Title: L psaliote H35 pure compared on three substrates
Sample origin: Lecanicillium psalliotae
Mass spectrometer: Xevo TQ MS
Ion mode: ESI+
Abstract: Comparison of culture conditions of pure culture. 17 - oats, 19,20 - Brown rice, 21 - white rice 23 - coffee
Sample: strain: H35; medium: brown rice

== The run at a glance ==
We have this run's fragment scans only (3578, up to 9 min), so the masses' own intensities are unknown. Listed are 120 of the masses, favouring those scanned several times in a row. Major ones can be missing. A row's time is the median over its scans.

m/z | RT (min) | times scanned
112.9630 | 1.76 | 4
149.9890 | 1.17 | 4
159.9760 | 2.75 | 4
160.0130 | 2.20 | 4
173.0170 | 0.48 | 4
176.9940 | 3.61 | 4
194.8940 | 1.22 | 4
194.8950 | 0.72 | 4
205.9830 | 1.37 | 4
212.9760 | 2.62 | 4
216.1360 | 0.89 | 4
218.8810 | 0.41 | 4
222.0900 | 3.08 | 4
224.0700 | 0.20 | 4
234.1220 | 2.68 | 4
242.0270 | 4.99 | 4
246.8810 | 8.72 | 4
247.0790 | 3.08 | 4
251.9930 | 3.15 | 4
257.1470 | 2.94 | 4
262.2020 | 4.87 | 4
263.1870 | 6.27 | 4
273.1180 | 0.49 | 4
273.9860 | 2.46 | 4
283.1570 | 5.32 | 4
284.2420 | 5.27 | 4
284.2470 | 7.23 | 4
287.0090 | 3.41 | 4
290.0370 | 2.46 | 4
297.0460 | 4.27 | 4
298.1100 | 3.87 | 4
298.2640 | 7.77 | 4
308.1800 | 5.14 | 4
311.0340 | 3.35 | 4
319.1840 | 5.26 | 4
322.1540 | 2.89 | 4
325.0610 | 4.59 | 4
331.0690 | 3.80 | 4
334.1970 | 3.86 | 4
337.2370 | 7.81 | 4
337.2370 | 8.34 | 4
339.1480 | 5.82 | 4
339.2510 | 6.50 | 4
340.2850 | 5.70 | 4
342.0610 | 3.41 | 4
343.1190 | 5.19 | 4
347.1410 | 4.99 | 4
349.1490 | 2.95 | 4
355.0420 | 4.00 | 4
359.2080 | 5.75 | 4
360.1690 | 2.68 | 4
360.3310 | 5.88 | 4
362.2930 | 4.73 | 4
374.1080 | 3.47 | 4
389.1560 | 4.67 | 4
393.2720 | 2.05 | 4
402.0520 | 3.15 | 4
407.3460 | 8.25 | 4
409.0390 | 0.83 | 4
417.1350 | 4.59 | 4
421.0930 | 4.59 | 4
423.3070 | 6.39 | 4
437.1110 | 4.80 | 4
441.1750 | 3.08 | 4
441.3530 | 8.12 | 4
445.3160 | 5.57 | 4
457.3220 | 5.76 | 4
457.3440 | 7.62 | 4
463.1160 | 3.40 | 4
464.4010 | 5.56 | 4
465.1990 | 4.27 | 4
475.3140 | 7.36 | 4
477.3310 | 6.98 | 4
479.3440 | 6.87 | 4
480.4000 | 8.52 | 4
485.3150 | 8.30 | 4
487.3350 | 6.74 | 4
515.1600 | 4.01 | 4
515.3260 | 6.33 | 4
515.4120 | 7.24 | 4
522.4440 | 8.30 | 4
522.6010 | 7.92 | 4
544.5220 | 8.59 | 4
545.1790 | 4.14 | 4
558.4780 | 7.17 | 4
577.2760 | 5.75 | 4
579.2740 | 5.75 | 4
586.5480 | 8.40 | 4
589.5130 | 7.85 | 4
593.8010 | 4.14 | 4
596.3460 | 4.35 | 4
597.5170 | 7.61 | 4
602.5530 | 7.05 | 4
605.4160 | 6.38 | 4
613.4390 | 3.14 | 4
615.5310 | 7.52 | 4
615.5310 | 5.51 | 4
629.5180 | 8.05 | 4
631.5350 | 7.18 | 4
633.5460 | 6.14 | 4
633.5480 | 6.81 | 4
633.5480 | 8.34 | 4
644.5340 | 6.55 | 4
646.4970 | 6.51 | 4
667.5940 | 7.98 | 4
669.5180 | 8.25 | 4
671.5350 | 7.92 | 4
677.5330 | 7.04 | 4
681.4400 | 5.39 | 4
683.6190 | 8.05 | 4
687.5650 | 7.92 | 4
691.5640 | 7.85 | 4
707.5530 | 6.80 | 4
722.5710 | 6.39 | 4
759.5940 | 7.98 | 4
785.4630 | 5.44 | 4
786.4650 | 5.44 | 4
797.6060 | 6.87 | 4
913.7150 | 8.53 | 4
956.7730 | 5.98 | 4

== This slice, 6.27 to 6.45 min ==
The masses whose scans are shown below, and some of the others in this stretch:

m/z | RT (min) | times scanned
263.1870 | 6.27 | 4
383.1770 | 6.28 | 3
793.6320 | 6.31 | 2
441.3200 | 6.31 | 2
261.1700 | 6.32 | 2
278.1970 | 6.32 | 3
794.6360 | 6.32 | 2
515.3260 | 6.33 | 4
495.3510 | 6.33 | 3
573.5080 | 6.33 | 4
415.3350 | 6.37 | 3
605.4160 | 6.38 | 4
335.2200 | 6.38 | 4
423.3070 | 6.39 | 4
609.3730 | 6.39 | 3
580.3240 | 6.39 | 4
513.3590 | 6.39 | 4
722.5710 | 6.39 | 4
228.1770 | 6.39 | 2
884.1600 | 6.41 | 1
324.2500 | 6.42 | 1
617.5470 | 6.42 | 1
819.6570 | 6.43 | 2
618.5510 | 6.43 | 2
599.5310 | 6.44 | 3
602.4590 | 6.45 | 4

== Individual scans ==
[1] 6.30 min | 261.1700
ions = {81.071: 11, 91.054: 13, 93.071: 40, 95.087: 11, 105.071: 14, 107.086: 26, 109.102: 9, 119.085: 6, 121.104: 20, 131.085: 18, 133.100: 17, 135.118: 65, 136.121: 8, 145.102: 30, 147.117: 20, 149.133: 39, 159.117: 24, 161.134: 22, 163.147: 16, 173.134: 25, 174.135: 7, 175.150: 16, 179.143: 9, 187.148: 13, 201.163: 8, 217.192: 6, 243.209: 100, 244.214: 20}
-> Ion formula probably C13H25O5+. The call may need more than this one scan.

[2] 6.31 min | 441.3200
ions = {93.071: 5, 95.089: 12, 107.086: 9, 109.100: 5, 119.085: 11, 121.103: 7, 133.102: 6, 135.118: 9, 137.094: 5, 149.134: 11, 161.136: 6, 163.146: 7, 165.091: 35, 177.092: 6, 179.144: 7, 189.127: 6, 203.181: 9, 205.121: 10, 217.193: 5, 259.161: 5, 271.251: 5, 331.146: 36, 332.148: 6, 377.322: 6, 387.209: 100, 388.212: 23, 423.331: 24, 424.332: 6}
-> Small ions: 133.102 C10H13+, 119.085 C9H11+, 107.086 C8H11+.

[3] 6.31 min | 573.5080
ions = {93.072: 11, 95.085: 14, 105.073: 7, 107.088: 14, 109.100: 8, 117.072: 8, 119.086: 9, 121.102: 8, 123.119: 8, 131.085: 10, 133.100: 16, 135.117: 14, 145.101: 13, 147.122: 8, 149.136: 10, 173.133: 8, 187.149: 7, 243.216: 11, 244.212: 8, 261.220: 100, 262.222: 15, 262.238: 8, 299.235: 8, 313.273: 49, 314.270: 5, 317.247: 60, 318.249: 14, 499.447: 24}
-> Small ions: 173.133 C13H17+, 145.101 C11H13+, 135.117 C10H15+, 119.086 C9H11+, 95.085 C7H11+.

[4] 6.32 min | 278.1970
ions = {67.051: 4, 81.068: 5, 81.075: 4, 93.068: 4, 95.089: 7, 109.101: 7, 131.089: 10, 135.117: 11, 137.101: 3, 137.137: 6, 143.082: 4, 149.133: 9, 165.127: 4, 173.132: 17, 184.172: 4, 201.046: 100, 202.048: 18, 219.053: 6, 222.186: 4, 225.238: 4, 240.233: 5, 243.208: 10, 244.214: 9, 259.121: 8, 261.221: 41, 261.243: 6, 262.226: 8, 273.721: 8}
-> Ion formula probably C13H28NO5+. The call may need more than this one scan. Some main peaks are unassigned, so the spectrum may be mixed.

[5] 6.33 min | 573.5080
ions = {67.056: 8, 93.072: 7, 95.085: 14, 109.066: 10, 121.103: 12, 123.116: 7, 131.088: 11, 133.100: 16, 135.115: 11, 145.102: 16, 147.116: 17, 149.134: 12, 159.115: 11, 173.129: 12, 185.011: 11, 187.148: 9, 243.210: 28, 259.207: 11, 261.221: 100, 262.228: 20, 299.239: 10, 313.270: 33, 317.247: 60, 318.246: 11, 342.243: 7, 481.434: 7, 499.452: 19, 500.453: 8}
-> Small ions: 145.102 C11H13+, 95.085 C7H11+.

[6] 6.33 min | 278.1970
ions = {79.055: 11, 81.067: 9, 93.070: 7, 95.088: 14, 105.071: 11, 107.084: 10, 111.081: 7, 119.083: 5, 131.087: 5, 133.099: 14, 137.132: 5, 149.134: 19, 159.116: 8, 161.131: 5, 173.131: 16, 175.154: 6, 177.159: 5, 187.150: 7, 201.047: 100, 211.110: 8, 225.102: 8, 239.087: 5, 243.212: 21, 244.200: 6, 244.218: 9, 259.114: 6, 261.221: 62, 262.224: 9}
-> No confident match or formula.

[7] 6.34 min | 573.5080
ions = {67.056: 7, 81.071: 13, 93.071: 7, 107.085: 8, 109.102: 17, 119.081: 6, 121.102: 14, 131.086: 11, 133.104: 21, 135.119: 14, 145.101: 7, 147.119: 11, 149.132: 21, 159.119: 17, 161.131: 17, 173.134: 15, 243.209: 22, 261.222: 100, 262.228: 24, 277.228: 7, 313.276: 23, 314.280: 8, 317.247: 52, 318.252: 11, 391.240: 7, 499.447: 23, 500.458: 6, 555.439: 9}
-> Small ions: 149.132 C11H17+, 131.086 C10H11+, 121.102 C9H13+, 109.102 C8H13+, 93.071 C7H9+.

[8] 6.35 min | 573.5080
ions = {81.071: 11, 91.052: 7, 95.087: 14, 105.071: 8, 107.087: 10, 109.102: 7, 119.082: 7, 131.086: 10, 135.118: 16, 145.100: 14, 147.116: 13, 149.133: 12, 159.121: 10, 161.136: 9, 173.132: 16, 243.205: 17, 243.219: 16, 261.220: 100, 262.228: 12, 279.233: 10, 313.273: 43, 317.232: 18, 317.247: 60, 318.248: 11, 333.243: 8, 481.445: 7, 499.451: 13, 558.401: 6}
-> Small ions: 173.132 C13H17+, 149.133 C11H17+, 135.118 C10H15+, 131.086 C10H11+, 105.071 C8H9+.

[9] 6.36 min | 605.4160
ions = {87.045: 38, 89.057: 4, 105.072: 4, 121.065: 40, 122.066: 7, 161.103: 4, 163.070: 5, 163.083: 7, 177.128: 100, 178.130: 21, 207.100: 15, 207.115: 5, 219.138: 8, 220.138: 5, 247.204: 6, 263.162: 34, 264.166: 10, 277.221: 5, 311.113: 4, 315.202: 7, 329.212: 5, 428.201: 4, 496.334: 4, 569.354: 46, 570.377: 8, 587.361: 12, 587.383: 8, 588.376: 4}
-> Small ions: 121.065 C8H9O+, 87.045 C4H7O2+.

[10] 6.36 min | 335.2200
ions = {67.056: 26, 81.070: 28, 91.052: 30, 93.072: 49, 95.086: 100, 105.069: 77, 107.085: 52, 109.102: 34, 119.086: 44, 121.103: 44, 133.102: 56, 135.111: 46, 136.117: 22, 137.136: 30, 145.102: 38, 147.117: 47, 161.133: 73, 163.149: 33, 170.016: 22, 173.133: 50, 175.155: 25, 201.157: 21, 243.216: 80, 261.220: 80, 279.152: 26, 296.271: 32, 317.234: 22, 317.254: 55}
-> Precursor loses C2H2O3 to 261.220. Ion formula probably C18H32NaO4+.

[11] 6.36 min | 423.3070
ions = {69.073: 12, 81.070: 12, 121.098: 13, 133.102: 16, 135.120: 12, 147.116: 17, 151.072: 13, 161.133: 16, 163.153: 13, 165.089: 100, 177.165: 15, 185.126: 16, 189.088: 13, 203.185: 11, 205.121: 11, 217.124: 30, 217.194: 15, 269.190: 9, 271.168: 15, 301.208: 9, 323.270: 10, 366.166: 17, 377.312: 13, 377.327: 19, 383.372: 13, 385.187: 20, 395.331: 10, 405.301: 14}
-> Small ions: 161.133 C12H17+, 147.116 C11H15+, 133.102 C10H13+, 81.070 C6H9+.

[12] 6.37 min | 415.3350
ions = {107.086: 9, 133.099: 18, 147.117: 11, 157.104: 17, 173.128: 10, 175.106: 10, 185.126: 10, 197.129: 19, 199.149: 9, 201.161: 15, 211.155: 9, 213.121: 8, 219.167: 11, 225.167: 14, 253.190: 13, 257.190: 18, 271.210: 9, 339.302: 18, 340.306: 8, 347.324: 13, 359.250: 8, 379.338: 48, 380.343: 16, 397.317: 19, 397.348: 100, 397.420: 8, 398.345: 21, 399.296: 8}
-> Small ions: 147.117 C11H15+, 107.086 C8H11+.

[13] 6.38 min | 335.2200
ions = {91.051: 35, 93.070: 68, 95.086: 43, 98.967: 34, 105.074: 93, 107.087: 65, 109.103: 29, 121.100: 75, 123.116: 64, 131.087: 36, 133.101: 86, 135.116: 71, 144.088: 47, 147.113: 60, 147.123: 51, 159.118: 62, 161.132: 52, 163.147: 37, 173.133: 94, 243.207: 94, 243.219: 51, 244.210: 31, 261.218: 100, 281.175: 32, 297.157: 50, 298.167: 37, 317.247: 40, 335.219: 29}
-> Ion formula probably C18H32NaO4+.

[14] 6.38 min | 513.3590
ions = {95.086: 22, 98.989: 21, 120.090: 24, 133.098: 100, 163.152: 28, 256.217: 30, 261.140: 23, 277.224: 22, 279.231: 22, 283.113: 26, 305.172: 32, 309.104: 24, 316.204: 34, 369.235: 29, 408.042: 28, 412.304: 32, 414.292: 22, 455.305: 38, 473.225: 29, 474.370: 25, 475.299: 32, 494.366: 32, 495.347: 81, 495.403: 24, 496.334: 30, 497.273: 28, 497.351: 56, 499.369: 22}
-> Precursor loses NH3 to 496.334, H2O to 495.347. Small ions: 95.086 C7H11+.

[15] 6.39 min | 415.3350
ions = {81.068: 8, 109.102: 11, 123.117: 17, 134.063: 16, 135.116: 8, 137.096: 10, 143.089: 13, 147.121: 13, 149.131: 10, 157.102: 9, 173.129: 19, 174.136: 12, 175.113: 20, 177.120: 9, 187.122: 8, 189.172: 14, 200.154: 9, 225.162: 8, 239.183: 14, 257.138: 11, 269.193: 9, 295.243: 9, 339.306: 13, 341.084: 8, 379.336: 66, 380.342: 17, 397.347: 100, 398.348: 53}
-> Small ions: 173.129 C8H17N2O2+, 157.102 C12H13+, 123.117 C9H15+.

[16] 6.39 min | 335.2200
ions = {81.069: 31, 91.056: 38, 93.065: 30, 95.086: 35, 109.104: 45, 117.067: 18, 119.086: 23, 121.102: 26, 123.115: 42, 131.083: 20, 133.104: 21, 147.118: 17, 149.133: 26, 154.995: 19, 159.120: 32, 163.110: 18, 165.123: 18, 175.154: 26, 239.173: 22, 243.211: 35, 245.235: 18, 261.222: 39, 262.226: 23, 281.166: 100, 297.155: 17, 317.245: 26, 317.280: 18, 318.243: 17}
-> Ion formula probably C18H32NaO4+. The call may need more than this one scan.

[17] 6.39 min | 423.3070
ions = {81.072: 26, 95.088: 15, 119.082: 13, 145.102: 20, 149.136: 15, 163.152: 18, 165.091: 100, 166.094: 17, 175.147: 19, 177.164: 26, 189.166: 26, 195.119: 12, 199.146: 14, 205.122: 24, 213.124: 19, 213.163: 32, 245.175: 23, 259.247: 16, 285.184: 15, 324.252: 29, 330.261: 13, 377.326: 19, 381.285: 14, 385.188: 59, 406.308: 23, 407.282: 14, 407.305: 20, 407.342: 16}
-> Small ions: 145.102 C11H13+, 119.082 C4H11N2O2+.

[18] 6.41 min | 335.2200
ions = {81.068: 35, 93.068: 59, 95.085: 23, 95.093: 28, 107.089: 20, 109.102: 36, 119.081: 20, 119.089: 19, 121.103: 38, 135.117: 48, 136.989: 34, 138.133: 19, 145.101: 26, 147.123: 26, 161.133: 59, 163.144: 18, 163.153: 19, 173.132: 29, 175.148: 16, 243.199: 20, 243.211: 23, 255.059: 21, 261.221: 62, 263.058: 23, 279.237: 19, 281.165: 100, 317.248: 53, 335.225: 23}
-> Peaks explained: 261.221 C18H29O+, 161.133 C12H17+, 135.117 C10H15+. Ion formula probably C18H32NaO4+.

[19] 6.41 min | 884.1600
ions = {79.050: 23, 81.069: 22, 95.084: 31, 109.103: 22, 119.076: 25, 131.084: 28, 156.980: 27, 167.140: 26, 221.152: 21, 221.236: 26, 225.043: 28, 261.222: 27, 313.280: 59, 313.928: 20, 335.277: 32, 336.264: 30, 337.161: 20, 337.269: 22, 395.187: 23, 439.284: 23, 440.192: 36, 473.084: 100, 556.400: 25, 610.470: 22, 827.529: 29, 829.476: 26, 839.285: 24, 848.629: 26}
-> Small ions: 81.069 C6H9+.

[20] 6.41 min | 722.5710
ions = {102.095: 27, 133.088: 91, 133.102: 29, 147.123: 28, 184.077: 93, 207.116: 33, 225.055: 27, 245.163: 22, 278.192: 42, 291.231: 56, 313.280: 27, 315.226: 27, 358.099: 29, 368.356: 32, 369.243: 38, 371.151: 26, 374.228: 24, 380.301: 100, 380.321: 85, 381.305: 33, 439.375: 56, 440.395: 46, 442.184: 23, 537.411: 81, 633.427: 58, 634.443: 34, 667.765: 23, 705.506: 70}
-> Ion formula probably C39H81NO8P+.

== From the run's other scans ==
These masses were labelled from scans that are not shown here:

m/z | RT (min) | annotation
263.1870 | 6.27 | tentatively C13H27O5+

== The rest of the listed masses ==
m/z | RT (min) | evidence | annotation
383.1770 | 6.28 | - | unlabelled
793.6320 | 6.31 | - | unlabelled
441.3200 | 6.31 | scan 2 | unlabelled
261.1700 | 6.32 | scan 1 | tentatively C13H25O5+
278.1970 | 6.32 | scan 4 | tentatively C13H28NO5+ (the spectrum may be mixed)
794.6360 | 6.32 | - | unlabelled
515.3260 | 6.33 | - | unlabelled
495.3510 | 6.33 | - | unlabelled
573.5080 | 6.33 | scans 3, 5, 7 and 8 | unlabelled
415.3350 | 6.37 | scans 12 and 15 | unlabelled
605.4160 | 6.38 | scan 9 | unlabelled
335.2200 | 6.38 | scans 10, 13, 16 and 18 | tentatively C18H32NaO4+
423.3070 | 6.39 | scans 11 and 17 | unlabelled
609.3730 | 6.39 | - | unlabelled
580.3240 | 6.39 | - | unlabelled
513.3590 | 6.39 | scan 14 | unlabelled
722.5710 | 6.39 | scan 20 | tentatively C39H81NO8P+
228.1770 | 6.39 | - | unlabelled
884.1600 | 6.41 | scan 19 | unlabelled
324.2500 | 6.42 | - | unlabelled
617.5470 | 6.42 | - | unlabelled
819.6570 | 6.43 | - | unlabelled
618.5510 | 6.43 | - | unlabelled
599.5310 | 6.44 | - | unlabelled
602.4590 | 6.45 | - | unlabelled